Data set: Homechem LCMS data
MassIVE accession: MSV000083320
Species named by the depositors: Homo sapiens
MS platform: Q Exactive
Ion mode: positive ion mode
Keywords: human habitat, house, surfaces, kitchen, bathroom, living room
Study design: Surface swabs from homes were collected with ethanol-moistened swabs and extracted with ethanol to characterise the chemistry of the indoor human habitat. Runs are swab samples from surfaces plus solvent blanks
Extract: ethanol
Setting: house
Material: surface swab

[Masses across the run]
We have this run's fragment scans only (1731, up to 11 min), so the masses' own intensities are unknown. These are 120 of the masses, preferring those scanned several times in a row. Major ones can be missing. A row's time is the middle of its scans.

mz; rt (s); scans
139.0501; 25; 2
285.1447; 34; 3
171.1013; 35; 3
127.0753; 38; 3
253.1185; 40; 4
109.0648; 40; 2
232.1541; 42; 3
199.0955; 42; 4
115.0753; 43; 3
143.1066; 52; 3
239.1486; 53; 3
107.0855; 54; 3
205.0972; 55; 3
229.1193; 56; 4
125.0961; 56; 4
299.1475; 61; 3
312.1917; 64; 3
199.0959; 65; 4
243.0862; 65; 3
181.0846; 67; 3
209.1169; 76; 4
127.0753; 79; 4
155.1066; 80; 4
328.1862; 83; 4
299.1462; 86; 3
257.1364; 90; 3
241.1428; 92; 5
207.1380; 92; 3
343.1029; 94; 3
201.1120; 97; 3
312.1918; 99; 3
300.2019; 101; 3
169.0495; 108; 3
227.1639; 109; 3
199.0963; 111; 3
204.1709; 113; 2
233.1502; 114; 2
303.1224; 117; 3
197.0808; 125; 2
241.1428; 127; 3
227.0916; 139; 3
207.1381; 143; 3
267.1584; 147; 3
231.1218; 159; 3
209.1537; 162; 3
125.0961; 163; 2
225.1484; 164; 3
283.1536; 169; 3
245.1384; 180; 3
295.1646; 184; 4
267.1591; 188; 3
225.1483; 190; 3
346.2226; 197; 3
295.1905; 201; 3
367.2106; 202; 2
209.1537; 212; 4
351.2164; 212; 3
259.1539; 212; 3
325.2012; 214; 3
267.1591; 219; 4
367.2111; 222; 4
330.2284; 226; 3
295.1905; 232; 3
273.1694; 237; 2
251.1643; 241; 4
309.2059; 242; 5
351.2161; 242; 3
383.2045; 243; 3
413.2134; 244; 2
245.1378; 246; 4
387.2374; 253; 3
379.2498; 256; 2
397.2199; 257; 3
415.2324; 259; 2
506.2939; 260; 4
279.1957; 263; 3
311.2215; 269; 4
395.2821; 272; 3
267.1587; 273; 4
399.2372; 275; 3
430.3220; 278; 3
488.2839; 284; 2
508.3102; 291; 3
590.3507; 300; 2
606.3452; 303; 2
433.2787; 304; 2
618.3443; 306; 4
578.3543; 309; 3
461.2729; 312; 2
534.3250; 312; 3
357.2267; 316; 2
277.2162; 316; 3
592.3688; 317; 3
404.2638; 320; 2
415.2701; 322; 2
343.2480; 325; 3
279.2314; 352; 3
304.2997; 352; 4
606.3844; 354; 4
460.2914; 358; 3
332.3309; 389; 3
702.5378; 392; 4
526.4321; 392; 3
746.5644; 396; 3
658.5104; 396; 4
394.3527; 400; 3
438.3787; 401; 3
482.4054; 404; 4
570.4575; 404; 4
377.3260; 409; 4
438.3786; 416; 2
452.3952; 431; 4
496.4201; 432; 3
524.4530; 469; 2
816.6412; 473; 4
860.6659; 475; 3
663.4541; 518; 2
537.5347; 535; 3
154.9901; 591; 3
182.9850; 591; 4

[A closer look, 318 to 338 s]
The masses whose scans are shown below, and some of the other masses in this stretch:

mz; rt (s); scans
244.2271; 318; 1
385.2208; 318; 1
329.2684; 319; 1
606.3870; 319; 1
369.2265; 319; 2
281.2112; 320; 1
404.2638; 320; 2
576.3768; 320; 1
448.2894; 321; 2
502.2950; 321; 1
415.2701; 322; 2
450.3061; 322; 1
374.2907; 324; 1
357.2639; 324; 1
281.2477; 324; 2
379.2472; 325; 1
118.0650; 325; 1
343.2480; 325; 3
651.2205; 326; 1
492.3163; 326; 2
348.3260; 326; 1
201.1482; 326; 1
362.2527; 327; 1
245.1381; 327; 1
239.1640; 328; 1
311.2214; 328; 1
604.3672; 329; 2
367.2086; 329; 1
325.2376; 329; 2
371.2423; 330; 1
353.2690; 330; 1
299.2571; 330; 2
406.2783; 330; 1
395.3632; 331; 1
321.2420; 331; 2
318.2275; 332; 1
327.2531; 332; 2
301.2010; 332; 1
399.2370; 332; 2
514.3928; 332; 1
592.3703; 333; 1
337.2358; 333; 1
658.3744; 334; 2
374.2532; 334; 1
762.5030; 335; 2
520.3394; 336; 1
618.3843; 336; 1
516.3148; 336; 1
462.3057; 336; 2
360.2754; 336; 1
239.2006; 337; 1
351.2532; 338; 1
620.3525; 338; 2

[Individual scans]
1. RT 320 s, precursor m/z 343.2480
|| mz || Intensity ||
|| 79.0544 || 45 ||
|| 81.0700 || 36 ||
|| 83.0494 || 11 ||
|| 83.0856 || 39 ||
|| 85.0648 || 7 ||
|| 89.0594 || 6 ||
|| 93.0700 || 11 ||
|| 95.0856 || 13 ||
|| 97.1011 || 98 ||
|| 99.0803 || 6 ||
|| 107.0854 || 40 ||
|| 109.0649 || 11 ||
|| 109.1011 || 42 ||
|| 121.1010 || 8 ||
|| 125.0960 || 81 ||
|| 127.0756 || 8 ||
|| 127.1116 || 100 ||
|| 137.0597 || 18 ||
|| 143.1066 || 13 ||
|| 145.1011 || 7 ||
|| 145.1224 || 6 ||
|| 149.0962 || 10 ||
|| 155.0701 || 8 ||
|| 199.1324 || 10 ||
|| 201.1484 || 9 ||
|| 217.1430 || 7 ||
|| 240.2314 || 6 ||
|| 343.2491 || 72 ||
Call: Ion formula probably C19H35O5+.
Fragment ions:
  m/z 343.2491 precursor
  m/z 217.1430 C11H21O4+
  m/z 201.1484 C11H21O3+
  m/z 199.1324 C11H19O3+
  m/z 155.0701 C8H11O3+
  m/z 149.0962 C10H13O+
  m/z 145.1224 C8H17O2+
  m/z 145.1011 C11H13+
  m/z 143.1066 C8H15O2+
  m/z 137.0597 C8H9O2+
  m/z 127.1116 C8H15O+
  m/z 127.0756 C7H11O2+
  m/z 121.1010 C9H13+
  m/z 109.1011 C8H13+
  m/z 109.0649 C7H9O+
  m/z 107.0854 C8H11+
  m/z 99.0803 C6H11O+
  m/z 97.1011 C7H13+
  m/z 95.0856 C7H11+
  m/z 93.0700 C7H9+
  m/z 85.0648 C5H9O+
  m/z 83.0856 C6H11+
  m/z 83.0494 C5H7O+
  m/z 81.0700 C6H9+
  m/z 79.0544 C6H7+

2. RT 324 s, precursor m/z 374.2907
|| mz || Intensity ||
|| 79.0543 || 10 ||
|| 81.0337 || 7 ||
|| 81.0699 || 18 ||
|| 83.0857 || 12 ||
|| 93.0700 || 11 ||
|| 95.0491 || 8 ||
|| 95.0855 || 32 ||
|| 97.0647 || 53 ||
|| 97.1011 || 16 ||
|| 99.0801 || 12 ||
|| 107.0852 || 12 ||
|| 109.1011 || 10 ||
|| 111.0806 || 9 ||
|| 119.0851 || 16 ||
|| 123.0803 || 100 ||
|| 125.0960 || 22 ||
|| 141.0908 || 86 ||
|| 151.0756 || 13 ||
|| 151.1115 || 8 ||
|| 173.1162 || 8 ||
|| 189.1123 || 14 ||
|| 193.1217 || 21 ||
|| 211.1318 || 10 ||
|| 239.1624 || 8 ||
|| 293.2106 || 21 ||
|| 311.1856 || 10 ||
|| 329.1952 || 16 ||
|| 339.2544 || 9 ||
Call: Ion formula probably C20H40NO5+. A better scan would help confirm this.
Fragment ions:
  m/z 339.2544 C20H35O4+ (loss of H2O + NH3)
  m/z 293.2106 C18H29O3+
  m/z 193.1217 C12H17O2+
  m/z 189.1123 C9H17O4+
  m/z 173.1162 C9H17O3+
  m/z 151.1115 C10H15O+
  m/z 151.0756 C9H11O2+
  m/z 141.0908 C8H13O2+
  m/z 123.0803 C8H11O+
  m/z 119.0851 C9H11+
  m/z 111.0806 C7H11O+
  m/z 109.1011 C8H13+
  m/z 107.0852 C8H11+
  m/z 99.0801 C6H11O+
  m/z 97.1011 C7H13+
  m/z 97.0647 C6H9O+
  m/z 95.0855 C7H11+
  m/z 95.0491 C6H7O+
  m/z 93.0700 C7H9+
  m/z 83.0857 C6H11+
  m/z 81.0699 C6H9+
  m/z 81.0337 C5H5O+
  m/z 79.0543 C6H7+

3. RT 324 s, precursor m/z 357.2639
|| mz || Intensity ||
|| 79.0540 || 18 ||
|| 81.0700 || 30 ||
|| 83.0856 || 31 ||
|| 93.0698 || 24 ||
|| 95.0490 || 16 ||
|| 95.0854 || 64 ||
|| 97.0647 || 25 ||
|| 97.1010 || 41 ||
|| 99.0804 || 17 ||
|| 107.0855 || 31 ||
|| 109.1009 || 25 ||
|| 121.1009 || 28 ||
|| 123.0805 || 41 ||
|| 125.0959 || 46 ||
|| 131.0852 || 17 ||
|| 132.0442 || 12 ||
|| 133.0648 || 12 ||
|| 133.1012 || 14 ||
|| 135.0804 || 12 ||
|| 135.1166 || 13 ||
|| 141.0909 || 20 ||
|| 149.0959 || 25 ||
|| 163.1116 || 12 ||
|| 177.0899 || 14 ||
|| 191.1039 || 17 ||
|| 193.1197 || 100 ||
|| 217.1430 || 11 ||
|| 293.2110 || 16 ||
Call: Likely formula C20H36O5 ([M+H]+, ion C20H37O5+).
Fragment ions:
  m/z 293.2110 C18H29O3+
  m/z 217.1430 C11H21O4+
  m/z 163.1116 C11H15O+
  m/z 149.0959 C10H13O+
  m/z 141.0909 C8H13O2+
  m/z 135.1166 C10H15+
  m/z 133.1012 C10H13+
  m/z 133.0648 C9H9O+
  m/z 131.0852 C10H11+
  m/z 123.0805 C8H11O+
  m/z 121.1009 C9H13+
  m/z 109.1009 C8H13+
  m/z 107.0855 C8H11+
  m/z 99.0804 C6H11O+
  m/z 97.1010 C7H13+
  m/z 97.0647 C6H9O+
  m/z 95.0854 C7H11+
  m/z 95.0490 C6H7O+
  m/z 93.0698 C7H9+
  m/z 83.0856 C6H11+
  m/z 81.0700 C6H9+
  m/z 79.0540 C6H7+

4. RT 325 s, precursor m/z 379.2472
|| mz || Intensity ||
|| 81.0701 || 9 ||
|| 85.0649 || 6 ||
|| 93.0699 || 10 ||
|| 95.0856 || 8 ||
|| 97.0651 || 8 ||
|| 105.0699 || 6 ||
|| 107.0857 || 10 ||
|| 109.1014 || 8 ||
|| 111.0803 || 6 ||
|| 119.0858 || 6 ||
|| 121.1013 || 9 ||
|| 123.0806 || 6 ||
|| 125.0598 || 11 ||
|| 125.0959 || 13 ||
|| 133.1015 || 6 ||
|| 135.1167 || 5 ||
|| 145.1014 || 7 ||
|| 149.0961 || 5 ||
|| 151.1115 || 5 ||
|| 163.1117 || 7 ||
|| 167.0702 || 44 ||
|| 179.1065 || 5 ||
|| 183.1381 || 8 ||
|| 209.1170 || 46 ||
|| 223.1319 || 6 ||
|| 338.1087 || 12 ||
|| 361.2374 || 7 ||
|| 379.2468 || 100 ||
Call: Elutes with scan 3, and together they fit one molecule, C20H36O5, as [M+H]+ there and [M+Na]+ here. From this scan alone: Ion formula probably C22H35O5+. A better scan would help confirm this.
Fragment ions:
  m/z 379.2468 precursor
  m/z 361.2374 C22H33O4+ (loss of H2O)
  m/z 223.1319 C13H19O3+
  m/z 209.1170 C12H17O3+
  m/z 183.1381 C11H19O2+
  m/z 179.1065 C11H15O2+
  m/z 167.0702 C9H11O3+
  m/z 163.1117 C11H15O+
  m/z 151.1115 C10H15O+
  m/z 149.0961 C10H13O+
  m/z 145.1014 C11H13+
  m/z 135.1167 C10H15+
  m/z 133.1015 C10H13+
  m/z 125.0598 C7H9O2+
  m/z 123.0806 C8H11O+
  m/z 121.1013 C9H13+
  m/z 119.0858 C9H11+
  m/z 111.0803 C7H11O+
  m/z 109.1014 C8H13+
  m/z 107.0857 C8H11+
  m/z 105.0699 C8H9+
  m/z 97.0651 C6H9O+
  m/z 95.0856 C7H11+
  m/z 93.0699 C7H9+
  m/z 85.0649 C5H9O+
  m/z 81.0701 C6H9+

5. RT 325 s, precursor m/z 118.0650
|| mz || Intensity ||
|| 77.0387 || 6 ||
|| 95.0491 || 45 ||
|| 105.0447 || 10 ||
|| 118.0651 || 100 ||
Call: Ion formula probably C8H8N+.

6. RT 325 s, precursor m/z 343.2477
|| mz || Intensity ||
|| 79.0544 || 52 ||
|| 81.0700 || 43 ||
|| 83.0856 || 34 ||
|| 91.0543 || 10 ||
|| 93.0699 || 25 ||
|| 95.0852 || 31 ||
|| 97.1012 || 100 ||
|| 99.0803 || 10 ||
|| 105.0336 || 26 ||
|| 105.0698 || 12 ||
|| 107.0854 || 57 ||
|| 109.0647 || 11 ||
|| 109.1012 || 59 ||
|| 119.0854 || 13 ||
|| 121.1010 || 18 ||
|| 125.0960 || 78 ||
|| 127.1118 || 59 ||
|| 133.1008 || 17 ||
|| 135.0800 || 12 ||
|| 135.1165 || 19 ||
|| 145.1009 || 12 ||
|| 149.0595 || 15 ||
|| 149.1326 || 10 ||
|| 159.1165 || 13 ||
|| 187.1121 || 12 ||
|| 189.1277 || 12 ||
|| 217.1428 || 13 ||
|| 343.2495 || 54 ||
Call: Ion formula probably C19H35O5+.
Fragment ions:
  m/z 343.2495 precursor
  m/z 217.1428 C11H21O4+
  m/z 187.1121 C13H15O+
  m/z 159.1165 C12H15+
  m/z 149.1326 C11H17+
  m/z 149.0595 C9H9O2+
  m/z 145.1009 C11H13+
  m/z 135.1165 C10H15+
  m/z 133.1008 C10H13+
  m/z 127.1118 C8H15O+
  m/z 121.1010 C9H13+
  m/z 119.0854 C9H11+
  m/z 109.1012 C8H13+
  m/z 109.0647 C7H9O+
  m/z 107.0854 C8H11+
  m/z 105.0698 C8H9+
  m/z 105.0336 C7H5O+
  m/z 99.0803 C6H11O+
  m/z 97.1012 C7H13+
  m/z 95.0852 C7H11+
  m/z 93.0699 C7H9+
  m/z 91.0543 C7H7+
  m/z 83.0856 C6H11+
  m/z 81.0700 C6H9+
  m/z 79.0544 C6H7+

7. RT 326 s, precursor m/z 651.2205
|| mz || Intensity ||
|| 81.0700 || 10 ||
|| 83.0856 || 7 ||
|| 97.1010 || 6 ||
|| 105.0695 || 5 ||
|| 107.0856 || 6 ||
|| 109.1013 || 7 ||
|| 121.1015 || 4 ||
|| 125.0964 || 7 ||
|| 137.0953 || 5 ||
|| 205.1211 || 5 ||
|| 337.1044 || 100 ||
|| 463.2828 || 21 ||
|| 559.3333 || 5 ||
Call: Ion formula probably C36H36NaO10+.
Fragment ions:
  m/z 337.1044 C18H18NaO5+
  m/z 137.0953 C9H13O+
  m/z 121.1015 C9H13+
  m/z 109.1013 C8H13+
  m/z 107.0856 C8H11+
  m/z 105.0695 C8H9+
  m/z 97.1010 C7H13+
  m/z 83.0856 C6H11+
  m/z 81.0700 C6H9+

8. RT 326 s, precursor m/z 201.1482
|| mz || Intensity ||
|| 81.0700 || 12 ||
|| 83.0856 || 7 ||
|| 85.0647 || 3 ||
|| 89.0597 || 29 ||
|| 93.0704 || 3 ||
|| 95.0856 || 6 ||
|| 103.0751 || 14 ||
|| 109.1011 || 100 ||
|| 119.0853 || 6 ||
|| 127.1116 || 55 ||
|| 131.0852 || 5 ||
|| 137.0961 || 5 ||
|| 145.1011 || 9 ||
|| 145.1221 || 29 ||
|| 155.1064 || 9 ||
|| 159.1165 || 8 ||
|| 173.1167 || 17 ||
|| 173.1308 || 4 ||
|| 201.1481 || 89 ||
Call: Likely formula C11H20O3 ([M+H]+, ion C11H21O3+).
Fragment ions:
  m/z 201.1481 precursor
  m/z 173.1167 C9H17O3+ (loss of C2H4)
  m/z 155.1064 C9H15O2+ (loss of C2H6O)
  m/z 145.1221 C8H17O2+ (loss of C3H4O)
  m/z 137.0961 C9H13O+
  m/z 131.0852 C10H11+
  m/z 127.1116 C8H15O+ (loss of C3H6O2)
  m/z 119.0853 C9H11+
  m/z 109.1011 C8H13+ (loss of C3H8O3)
  m/z 103.0751 C5H11O2+ (loss of C6H10O)
  m/z 95.0856 C7H11+
  m/z 83.0856 C6H11+
  m/z 81.0700 C6H9+

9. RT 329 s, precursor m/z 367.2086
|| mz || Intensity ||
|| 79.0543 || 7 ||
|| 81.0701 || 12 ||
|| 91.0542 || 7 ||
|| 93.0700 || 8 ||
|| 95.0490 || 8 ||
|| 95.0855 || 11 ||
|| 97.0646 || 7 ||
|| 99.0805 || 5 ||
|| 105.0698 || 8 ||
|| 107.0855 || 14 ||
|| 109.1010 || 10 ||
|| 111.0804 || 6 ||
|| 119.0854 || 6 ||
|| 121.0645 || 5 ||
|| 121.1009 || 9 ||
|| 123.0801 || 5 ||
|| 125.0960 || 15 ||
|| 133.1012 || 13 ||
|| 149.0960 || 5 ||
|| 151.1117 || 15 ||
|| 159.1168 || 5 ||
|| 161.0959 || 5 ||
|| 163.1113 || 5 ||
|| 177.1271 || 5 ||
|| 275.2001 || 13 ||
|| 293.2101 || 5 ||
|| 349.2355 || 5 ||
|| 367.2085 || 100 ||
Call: Likely formula C18H32O6 ([M+Na]+, ion C18H32NaO6+).
Fragment ions:
  m/z 367.2085 precursor
  m/z 293.2101 C18H29O3+
  m/z 275.2001 C18H27O2+
  m/z 177.1271 C12H17O+
  m/z 163.1113 C11H15O+
  m/z 161.0959 C11H13O+
  m/z 159.1168 C12H15+
  m/z 151.1117 C10H15O+
  m/z 149.0960 C10H13O+
  m/z 133.1012 C10H13+
  m/z 123.0801 C8H11O+
  m/z 121.1009 C9H13+
  m/z 121.0645 C8H9O+
  m/z 119.0854 C9H11+
  m/z 111.0804 C7H11O+
  m/z 109.1010 C8H13+
  m/z 107.0855 C8H11+
  m/z 105.0698 C8H9+
  m/z 99.0805 C6H11O+
  m/z 97.0646 C6H9O+
  m/z 95.0855 C7H11+
  m/z 95.0490 C6H7O+
  m/z 93.0700 C7H9+
  m/z 91.0542 C7H7+
  m/z 81.0701 C6H9+
  m/z 79.0543 C6H7+

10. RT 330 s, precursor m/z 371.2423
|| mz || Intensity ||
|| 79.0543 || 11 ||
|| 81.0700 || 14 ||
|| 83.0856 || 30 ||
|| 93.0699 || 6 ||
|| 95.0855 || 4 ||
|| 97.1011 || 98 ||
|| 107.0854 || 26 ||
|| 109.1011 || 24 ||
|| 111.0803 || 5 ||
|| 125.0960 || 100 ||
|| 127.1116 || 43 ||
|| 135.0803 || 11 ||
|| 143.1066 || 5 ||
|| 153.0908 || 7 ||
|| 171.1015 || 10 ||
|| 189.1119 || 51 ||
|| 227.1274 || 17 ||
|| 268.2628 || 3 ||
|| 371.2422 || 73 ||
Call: Likely formula C20H34O6 ([M+H]+, ion C20H35O6+).
Fragment ions:
  m/z 371.2422 precursor
  m/z 227.1274 C12H19O4+
  m/z 189.1119 C9H17O4+
  m/z 171.1015 C9H15O3+
  m/z 153.0908 C9H13O2+
  m/z 143.1066 C8H15O2+
  m/z 127.1116 C8H15O+
  m/z 111.0803 C7H11O+
  m/z 109.1011 C8H13+
  m/z 107.0854 C8H11+
  m/z 97.1011 C7H13+
  m/z 93.0699 C7H9+
  m/z 83.0856 C6H11+
  m/z 81.0700 C6H9+
  m/z 79.0543 C6H7+

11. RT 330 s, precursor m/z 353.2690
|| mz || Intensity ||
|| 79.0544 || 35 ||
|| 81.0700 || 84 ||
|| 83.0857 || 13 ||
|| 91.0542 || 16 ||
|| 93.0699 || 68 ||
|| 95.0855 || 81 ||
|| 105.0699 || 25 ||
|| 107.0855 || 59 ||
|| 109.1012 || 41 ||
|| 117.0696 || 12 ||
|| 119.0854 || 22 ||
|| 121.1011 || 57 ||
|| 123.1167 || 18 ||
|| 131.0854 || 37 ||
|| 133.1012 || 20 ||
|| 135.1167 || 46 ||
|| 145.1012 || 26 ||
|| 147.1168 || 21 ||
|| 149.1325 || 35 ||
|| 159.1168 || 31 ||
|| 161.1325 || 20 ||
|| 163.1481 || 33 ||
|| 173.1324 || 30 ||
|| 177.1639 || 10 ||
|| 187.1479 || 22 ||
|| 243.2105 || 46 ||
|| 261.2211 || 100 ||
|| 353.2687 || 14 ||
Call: Tentatively the lipid MG 18:3 (C21H36O4, [M+H]+).
Fragment ions:
  m/z 353.2687 precursor
  m/z 261.2211 C18H29O+ (loss of C3H8O3)
  m/z 243.2105 C18H27+
  m/z 187.1479 C14H19+
  m/z 177.1639 C13H21+
  m/z 173.1324 C13H17+
  m/z 163.1481 C12H19+
  m/z 161.1325 C12H17+
  m/z 159.1168 C12H15+
  m/z 149.1325 C11H17+
  m/z 147.1168 C11H15+
  m/z 145.1012 C11H13+
  m/z 135.1167 C10H15+
  m/z 133.1012 C10H13+
  m/z 131.0854 C10H11+
  m/z 123.1167 C9H15+
  m/z 121.1011 C9H13+
  m/z 119.0854 C9H11+
  m/z 117.0696 C9H9+
  m/z 109.1012 C8H13+
  m/z 107.0855 C8H11+
  m/z 105.0699 C8H9+
  m/z 95.0855 C7H11+
  m/z 93.0699 C7H9+
  m/z 91.0542 C7H7+
  m/z 83.0857 C6H11+
  m/z 81.0700 C6H9+
  m/z 79.0544 C6H7+

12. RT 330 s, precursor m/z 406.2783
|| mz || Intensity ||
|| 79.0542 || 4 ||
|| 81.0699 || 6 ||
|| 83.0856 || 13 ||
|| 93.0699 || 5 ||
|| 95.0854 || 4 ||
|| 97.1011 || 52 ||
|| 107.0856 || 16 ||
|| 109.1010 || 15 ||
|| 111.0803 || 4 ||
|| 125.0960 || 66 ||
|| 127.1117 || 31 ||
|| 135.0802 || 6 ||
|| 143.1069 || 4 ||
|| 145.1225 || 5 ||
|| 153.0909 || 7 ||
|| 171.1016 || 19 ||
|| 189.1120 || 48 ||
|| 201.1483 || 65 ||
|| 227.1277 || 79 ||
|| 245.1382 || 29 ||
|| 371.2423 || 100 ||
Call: Ion formula probably C20H40NO7+.
Fragment ions:
  m/z 371.2423 C20H35O6+ (loss of H2O + NH3)
  m/z 245.1382 C12H21O5+
  m/z 201.1483 C11H21O3+
  m/z 189.1120 C9H17O4+
  m/z 171.1016 C9H15O3+
  m/z 153.0909 C9H13O2+
  m/z 145.1225 C8H17O2+
  m/z 143.1069 C8H15O2+
  m/z 127.1117 C8H15O+
  m/z 109.1010 C8H13+
  m/z 107.0856 C8H11+
  m/z 97.1011 C7H13+
  m/z 95.0854 C7H11+
  m/z 93.0699 C7H9+
  m/z 83.0856 C6H11+
  m/z 81.0699 C6H9+

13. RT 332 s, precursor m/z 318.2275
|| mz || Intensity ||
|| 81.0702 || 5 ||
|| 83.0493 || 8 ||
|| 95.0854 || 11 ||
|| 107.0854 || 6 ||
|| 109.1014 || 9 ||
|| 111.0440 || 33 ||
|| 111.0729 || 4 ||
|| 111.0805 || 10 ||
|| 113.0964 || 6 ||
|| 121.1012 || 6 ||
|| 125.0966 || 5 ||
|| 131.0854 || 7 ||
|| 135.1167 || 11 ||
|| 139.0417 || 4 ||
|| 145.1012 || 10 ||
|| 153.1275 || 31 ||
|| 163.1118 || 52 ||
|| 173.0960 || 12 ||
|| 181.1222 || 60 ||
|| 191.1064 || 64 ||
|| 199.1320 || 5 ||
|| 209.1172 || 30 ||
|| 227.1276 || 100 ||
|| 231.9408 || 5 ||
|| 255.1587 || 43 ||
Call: Likely formula C16H28O5 ([M+NH4]+, ion C16H32NO5+). Some main peaks are unassigned, so the spectrum may be mixed.

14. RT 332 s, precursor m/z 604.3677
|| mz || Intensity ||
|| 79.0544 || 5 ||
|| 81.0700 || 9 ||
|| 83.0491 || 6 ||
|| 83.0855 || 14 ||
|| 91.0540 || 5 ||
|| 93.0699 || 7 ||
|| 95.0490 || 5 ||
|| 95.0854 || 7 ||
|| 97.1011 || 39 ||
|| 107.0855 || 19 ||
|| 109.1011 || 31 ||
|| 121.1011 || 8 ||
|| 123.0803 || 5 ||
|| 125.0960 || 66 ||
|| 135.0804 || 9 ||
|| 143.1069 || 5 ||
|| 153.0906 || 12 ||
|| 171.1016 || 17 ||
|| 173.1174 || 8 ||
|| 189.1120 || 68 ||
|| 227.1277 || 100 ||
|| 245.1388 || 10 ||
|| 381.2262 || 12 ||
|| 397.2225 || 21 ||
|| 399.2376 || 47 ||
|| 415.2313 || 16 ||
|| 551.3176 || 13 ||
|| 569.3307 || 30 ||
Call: Ion formula probably C30H54NO11+.
Fragment ions:
  m/z 569.3307 C30H49O10+ (loss of H2O + NH3)
  m/z 415.2313 C21H35O8+
  m/z 399.2376 C21H35O7+
  m/z 397.2225 C21H33O7+
  m/z 381.2262 C21H33O6+
  m/z 245.1388 C12H21O5+
  m/z 227.1277 C12H19O4+
  m/z 189.1120 C9H17O4+
  m/z 173.1174 C9H17O3+
  m/z 171.1016 C9H15O3+
  m/z 153.0906 C9H13O2+
  m/z 143.1069 C8H15O2+
  m/z 123.0803 C8H11O+
  m/z 121.1011 C9H13+
  m/z 109.1011 C8H13+
  m/z 107.0855 C8H11+
  m/z 97.1011 C7H13+
  m/z 95.0854 C7H11+
  m/z 95.0490 C6H7O+
  m/z 93.0699 C7H9+
  m/z 91.0540 C7H7+
  m/z 83.0855 C6H11+
  m/z 83.0491 C5H7O+
  m/z 81.0700 C6H9+
  m/z 79.0544 C6H7+

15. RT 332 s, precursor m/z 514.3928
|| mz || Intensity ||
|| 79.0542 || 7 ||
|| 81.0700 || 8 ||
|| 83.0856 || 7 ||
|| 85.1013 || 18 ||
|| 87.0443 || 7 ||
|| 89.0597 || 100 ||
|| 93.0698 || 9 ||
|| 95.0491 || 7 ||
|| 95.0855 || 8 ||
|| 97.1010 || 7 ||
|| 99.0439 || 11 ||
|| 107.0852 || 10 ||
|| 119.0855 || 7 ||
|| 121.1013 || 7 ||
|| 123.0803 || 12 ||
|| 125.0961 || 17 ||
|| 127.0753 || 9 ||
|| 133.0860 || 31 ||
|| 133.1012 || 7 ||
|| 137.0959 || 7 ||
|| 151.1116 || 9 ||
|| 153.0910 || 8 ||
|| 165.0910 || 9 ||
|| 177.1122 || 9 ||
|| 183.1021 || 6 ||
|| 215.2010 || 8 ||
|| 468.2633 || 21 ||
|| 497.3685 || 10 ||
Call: Ion formula probably C25H56NO9+. A better scan would help confirm this.
Fragment ions:
  m/z 497.3685 C25H53O9+ (loss of NH3)
  m/z 215.2010 C13H27O2+
  m/z 183.1021 C10H15O3+
  m/z 177.1122 C8H17O4+
  m/z 165.0910 C10H13O2+
  m/z 153.0910 C9H13O2+
  m/z 151.1116 C10H15O+
  m/z 137.0959 C9H13O+
  m/z 133.1012 C10H13+
  m/z 133.0860 C6H13O3+
  m/z 127.0753 C7H11O2+
  m/z 123.0803 C8H11O+
  m/z 121.1013 C9H13+
  m/z 119.0855 C9H11+
  m/z 107.0852 C8H11+
  m/z 99.0439 C5H7O2+
  m/z 97.1010 C7H13+
  m/z 95.0855 C7H11+
  m/z 95.0491 C6H7O+
  m/z 93.0698 C7H9+
  m/z 89.0597 C4H9O2+
  m/z 87.0443 C4H7O2+
  m/z 85.1013 C6H13+
  m/z 83.0856 C6H11+
  m/z 81.0700 C6H9+
  m/z 79.0542 C6H7+
Chance of each structure for C25H52O9 [M+NH4]+:
  CCCCCCCCCOCCOCCOCCOCCOCCOCCOCCOCCO: 39%
  none of these: 61%

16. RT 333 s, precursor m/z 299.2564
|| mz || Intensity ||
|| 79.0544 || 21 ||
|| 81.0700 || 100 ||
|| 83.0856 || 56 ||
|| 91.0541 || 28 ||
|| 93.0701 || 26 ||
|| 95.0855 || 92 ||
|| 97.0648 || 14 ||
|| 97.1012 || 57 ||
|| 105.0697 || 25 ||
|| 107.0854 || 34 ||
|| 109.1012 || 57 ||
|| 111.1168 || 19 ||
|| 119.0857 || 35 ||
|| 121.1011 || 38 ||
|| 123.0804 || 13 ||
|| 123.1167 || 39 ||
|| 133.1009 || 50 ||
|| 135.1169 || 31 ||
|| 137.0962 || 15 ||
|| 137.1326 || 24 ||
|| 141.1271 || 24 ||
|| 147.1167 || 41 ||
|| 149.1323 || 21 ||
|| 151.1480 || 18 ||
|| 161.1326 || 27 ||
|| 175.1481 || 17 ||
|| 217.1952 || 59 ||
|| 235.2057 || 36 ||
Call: Tentatively the lipid FA 16:1;O ethyl ester (C18H34O3, [M+H]+).
Fragment ions:
  m/z 235.2057 C16H27O+
  m/z 217.1952 C16H25+
  m/z 161.1326 C12H17+
  m/z 151.1480 C11H19+
  m/z 149.1323 C11H17+
  m/z 147.1167 C11H15+
  m/z 141.1271 C9H17O+
  m/z 137.1326 C10H17+
  m/z 137.0962 C9H13O+
  m/z 135.1169 C10H15+
  m/z 133.1009 C10H13+
  m/z 123.1167 C9H15+
  m/z 123.0804 C8H11O+
  m/z 121.1011 C9H13+
  m/z 119.0857 C9H11+
  m/z 111.1168 C8H15+
  m/z 109.1012 C8H13+
  m/z 107.0854 C8H11+
  m/z 105.0697 C8H9+
  m/z 97.1012 C7H13+
  m/z 97.0648 C6H9O+
  m/z 95.0855 C7H11+
  m/z 93.0701 C7H9+
  m/z 91.0541 C7H7+
  m/z 83.0856 C6H11+
  m/z 81.0700 C6H9+
  m/z 79.0544 C6H7+

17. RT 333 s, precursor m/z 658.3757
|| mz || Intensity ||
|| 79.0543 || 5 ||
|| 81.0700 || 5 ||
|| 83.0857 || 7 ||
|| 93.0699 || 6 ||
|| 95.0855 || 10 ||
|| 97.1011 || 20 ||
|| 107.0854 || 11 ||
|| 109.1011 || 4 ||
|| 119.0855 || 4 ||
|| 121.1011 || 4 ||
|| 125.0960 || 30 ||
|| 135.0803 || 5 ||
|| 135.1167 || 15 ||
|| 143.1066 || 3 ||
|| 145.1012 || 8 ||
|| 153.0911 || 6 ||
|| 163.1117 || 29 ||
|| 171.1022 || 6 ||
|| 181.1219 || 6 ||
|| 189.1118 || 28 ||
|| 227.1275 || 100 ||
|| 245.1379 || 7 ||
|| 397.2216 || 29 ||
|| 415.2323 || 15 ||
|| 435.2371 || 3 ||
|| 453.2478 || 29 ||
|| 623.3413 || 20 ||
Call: Fragments with one fitting formula: 171.1022 C9H15O3+, 163.1117 C11H15O+, 145.1012 C11H13+, 135.1167 C10H15+, 107.0854 C8H11+, 97.1011 C7H13+, 95.0855 C7H11+, 93.0699 C7H9+, 83.0857 C6H11+, 81.0700 C6H9+. No formula scored well. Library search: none.

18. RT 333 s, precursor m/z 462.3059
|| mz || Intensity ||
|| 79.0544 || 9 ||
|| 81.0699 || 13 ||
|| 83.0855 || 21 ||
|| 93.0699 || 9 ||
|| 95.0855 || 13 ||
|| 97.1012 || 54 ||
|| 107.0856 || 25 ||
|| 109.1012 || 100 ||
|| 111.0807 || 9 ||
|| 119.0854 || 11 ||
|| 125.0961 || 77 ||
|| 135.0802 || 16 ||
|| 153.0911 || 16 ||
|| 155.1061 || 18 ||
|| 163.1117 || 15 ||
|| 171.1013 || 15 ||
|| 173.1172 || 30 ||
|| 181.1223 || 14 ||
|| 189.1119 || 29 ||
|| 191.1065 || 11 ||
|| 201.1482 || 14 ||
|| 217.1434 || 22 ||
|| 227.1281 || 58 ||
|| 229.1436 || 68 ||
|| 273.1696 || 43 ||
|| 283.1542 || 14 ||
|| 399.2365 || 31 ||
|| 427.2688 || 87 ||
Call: Likely formula C23H40O8 ([M+NH4]+, ion C23H44NO8+).
Fragment ions:
  m/z 427.2688 C23H39O7+ (loss of H2O + NH3)
  m/z 399.2365 C21H35O7+
  m/z 273.1696 C14H25O5+
  m/z 229.1436 C12H21O4+
  m/z 227.1281 C12H19O4+
  m/z 217.1434 C11H21O4+
  m/z 201.1482 C11H21O3+
  m/z 191.1065 C12H15O2+
  m/z 189.1119 C9H17O4+
  m/z 181.1223 C11H17O2+
  m/z 173.1172 C9H17O3+
  m/z 171.1013 C9H15O3+
  m/z 163.1117 C11H15O+
  m/z 155.1061 C9H15O2+
  m/z 153.0911 C9H13O2+
  m/z 119.0854 C9H11+
  m/z 111.0807 C7H11O+
  m/z 109.1012 C8H13+
  m/z 107.0856 C8H11+
  m/z 97.1012 C7H13+
  m/z 95.0855 C7H11+
  m/z 93.0699 C7H9+
  m/z 83.0855 C6H11+
  m/z 81.0699 C6H9+
  m/z 79.0544 C6H7+

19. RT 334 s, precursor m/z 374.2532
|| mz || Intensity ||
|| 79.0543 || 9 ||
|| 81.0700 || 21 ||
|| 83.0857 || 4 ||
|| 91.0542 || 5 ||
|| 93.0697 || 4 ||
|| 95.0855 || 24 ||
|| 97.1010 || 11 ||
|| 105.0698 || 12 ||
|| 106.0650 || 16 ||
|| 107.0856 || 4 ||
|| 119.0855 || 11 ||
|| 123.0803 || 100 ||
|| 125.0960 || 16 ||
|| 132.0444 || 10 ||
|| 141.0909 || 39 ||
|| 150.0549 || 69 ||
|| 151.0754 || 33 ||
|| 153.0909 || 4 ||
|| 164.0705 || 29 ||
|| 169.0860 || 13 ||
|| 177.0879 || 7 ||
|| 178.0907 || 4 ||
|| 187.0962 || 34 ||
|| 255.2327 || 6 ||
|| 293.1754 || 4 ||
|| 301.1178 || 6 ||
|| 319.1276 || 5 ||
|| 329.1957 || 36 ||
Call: Ion formula probably C19H36NO6+. Another ion of the same compound would help confirm this.
Fragment ions:
  m/z 329.1957 C17H29O6+ (loss of C2H7N)
  m/z 255.2327 C16H31O2+
  m/z 187.0962 C9H15O4+
  m/z 169.0860 C9H13O3+
  m/z 164.0705 C9H10NO2+
  m/z 153.0909 C9H13O2+
  m/z 151.0754 C9H11O2+
  m/z 150.0549 C8H8NO2+
  m/z 141.0909 C8H13O2+
  m/z 132.0444 C8H6NO+
  m/z 123.0803 C8H11O+
  m/z 119.0855 C9H11+
  m/z 107.0856 C8H11+
  m/z 106.0650 C7H8N+
  m/z 105.0698 C8H9+
  m/z 97.1010 C7H13+
  m/z 95.0855 C7H11+
  m/z 93.0697 C7H9+
  m/z 91.0542 C7H7+
  m/z 83.0857 C6H11+
  m/z 81.0700 C6H9+
  m/z 79.0543 C6H7+

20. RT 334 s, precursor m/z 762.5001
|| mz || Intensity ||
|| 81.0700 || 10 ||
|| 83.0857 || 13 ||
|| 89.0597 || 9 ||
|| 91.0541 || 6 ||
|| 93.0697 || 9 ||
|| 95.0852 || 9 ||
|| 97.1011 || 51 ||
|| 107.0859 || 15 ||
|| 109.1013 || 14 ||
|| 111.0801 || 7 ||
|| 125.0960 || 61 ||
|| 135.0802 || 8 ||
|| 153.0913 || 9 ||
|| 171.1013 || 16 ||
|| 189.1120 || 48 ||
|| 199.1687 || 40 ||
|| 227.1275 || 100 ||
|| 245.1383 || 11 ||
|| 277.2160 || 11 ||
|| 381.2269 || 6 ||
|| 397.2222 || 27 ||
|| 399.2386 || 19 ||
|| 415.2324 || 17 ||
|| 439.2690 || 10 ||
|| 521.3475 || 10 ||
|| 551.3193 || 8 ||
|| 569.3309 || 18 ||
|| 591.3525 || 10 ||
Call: Likely formula C39H68O13 ([M+NH4]+, ion C39H72NO13+).
Fragment ions:
  m/z 439.2690 C24H39O7+
  m/z 415.2324 C21H35O8+
  m/z 399.2386 C21H35O7+
  m/z 397.2222 C21H33O7+
  m/z 381.2269 C21H33O6+
  m/z 277.2160 C18H29O2+
  m/z 245.1383 C12H21O5+
  m/z 227.1275 C12H19O4+
  m/z 199.1687 C12H23O2+
  m/z 189.1120 C9H17O4+
  m/z 171.1013 C9H15O3+
  m/z 153.0913 C9H13O2+
  m/z 111.0801 C7H11O+
  m/z 109.1013 C8H13+
  m/z 107.0859 C8H11+
  m/z 97.1011 C7H13+
  m/z 95.0852 C7H11+
  m/z 93.0697 C7H9+
  m/z 91.0541 C7H7+
  m/z 89.0597 C4H9O2+
  m/z 83.0857 C6H11+
  m/z 81.0700 C6H9+

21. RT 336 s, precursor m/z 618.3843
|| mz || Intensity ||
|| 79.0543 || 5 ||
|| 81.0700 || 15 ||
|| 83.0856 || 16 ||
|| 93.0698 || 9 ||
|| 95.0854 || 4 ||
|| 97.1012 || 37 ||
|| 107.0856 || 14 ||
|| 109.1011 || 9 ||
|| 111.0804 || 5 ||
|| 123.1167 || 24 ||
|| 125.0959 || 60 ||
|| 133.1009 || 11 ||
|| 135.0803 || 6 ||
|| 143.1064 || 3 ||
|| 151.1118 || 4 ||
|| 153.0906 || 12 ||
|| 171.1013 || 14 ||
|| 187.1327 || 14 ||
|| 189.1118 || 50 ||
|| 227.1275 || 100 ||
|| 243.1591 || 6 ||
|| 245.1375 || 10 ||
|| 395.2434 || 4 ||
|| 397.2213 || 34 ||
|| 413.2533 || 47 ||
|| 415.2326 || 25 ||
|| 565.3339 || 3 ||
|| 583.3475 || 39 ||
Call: Ion formula probably C31H56NO11+.
Fragment ions:
  m/z 583.3475 C31H51O10+ (loss of H2O + NH3)
  m/z 415.2326 C21H35O8+
  m/z 413.2533 C22H37O7+
  m/z 397.2213 C21H33O7+
  m/z 395.2434 C22H35O6+
  m/z 245.1375 C12H21O5+
  m/z 243.1591 C13H23O4+
  m/z 227.1275 C12H19O4+
  m/z 189.1118 C9H17O4+
  m/z 187.1327 C10H19O3+
  m/z 171.1013 C9H15O3+
  m/z 153.0906 C9H13O2+
  m/z 151.1118 C10H15O+
  m/z 133.1009 C10H13+
  m/z 123.1167 C9H15+
  m/z 111.0804 C7H11O+
  m/z 109.1011 C8H13+
  m/z 107.0856 C8H11+
  m/z 97.1012 C7H13+
  m/z 93.0698 C7H9+
  m/z 83.0856 C6H11+
  m/z 81.0700 C6H9+
  m/z 79.0543 C6H7+

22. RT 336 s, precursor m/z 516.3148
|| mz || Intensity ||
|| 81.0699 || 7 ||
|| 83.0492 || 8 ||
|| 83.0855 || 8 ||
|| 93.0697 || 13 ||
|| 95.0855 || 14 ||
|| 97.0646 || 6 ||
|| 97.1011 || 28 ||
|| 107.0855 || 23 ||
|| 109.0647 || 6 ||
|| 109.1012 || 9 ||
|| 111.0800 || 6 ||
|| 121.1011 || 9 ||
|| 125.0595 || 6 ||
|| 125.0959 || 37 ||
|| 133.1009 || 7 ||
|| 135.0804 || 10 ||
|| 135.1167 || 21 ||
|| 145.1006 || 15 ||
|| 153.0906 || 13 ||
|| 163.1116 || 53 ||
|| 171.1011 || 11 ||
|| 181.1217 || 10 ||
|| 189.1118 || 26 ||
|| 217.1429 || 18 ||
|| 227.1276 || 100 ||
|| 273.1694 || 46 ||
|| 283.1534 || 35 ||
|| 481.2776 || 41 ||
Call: Losses from the precursor: H2O + NH3 to 481.2776. Fragments with one fitting formula: 163.1116 C11H15O+, 145.1006 C11H13+, 135.1167 C10H15+, 133.1009 C10H13+, 125.0595 C7H9O2+, 121.1011 C9H13+, 109.1012 C8H13+, 109.0647 C7H9O+, 107.0855 C8H11+, 97.1011 C7H13+, 97.0646 C6H9O+, 95.0855 C7H11+, 93.0697 C7H9+, 83.0855 C6H11+, 83.0492 C5H7O+, 81.0699 C6H9+. Ranked ion formulas (unconfirmed): C26H46NO9+, score 0.20. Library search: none.

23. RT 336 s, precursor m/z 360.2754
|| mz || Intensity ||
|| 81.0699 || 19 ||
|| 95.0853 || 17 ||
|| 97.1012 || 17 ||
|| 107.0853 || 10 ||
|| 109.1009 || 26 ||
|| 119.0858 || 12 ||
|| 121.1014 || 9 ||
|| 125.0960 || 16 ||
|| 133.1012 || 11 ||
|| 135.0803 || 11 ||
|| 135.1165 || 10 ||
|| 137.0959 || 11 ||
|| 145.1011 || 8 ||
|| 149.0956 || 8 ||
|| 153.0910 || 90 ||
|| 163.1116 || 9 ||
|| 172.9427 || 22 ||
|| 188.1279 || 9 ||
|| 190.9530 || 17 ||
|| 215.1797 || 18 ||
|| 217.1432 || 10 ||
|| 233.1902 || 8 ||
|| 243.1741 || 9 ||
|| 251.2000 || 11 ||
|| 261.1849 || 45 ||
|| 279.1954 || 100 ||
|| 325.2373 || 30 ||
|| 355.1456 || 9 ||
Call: Likely formula C19H34O5 ([M+NH4]+, ion C19H38NO5+).
Fragment ions:
  m/z 325.2373 C19H33O4+ (loss of H2O + NH3)
  m/z 279.1954 C17H27O3+
  m/z 261.1849 C17H25O2+
  m/z 251.2000 C16H27O2+
  m/z 243.1741 C17H23O+
  m/z 233.1902 C16H25O+
  m/z 217.1432 C11H21O4+
  m/z 215.1797 C16H23+
  m/z 188.1279 C9H18NO3+
  m/z 163.1116 C11H15O+
  m/z 153.0910 C9H13O2+
  m/z 149.0956 C10H13O+
  m/z 145.1011 C11H13+
  m/z 137.0959 C9H13O+
  m/z 135.1165 C10H15+
  m/z 133.1012 C10H13+
  m/z 121.1014 C9H13+
  m/z 119.0858 C9H11+
  m/z 109.1009 C8H13+
  m/z 107.0853 C8H11+
  m/z 97.1012 C7H13+
  m/z 95.0853 C7H11+
  m/z 81.0699 C6H9+
Chance of each structure for C19H34O5 [M+NH4]+:
  CCOC(=O)CCCCCCCC(=O)CCCCCCCC(=O)O (in silico): 12%
  none of these: 88%

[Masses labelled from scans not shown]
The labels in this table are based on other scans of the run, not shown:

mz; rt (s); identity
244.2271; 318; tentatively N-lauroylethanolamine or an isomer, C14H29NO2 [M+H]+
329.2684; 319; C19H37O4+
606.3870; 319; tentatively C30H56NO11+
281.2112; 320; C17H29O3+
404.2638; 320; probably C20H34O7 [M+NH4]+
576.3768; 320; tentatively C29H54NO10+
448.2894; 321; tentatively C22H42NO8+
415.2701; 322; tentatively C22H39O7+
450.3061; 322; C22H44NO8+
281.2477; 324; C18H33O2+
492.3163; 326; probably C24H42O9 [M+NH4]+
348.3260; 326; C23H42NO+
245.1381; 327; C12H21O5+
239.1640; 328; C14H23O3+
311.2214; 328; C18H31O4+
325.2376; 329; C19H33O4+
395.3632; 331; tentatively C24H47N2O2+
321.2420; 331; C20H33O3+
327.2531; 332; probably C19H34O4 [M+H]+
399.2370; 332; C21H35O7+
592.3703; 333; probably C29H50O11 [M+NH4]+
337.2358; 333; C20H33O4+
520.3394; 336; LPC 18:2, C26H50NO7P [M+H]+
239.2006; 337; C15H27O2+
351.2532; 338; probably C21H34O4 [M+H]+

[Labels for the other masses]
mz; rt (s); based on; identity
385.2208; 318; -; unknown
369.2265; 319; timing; probably [M+H-H2O]+ of the molecule that gives 404.2638 (C20H34O7)
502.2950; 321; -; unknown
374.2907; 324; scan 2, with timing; probably [M+NH4]+ of the molecule that gives 357.2639 (C20H36O5)
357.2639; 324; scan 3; probably C20H36O5 [M+H]+
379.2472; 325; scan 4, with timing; tentatively C22H35O5+, though it may just be [M+Na]+ of the molecule that gives 357.2639 (C20H36O5)
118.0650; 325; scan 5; tentatively C8H8N+
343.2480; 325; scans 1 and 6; tentatively C19H35O5+
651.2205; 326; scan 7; tentatively C36H36NaO10+
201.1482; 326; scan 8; probably C11H20O3 [M+H]+
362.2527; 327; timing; probably [M+NH4]+ of the molecule that gives 367.2086 (C18H32O6)
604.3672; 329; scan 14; tentatively C30H54NO11+
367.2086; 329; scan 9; probably C18H32O6 [M+Na]+
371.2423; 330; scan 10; probably C20H34O6 [M+H]+
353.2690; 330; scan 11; tentatively MG 18:3, C21H36O4 [M+H]+
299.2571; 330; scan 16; tentatively FA 16:1;O ethyl ester, C18H34O3 [M+H]+
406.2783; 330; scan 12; tentatively C20H40NO7+
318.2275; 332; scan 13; probably C16H28O5 [M+NH4]+ (the spectrum may be mixed)
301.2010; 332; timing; probably [M+H]+ of the molecule that gives 318.2275 (C16H28O5)
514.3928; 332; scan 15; tentatively C25H56NO9+
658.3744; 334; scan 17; unknown
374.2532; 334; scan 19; tentatively C19H36NO6+
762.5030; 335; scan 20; probably C39H68O13 [M+NH4]+
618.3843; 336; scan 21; tentatively C31H56NO11+
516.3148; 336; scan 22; unknown
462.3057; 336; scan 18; probably C23H40O8 [M+NH4]+
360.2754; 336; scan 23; probably C19H34O5 [M+NH4]+
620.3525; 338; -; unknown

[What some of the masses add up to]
- At 320 s, 2 masses probably come from one molecule, C20H34O7: 404.2638 [M+NH4]+ and 369.2265 [M+H-H2O]+.
- At 324 s, 2 masses probably come from one molecule, C20H36O5: 357.2639 [M+H]+ and 374.2907 [M+NH4]+.
- At 329 s, 2 masses probably come from one molecule, C18H32O6: 367.2086 [M+Na]+ and 362.2527 [M+NH4]+.
- At 332 s, 2 masses probably come from one molecule, C16H28O5: 318.2275 [M+NH4]+ and 301.2010 [M+H]+.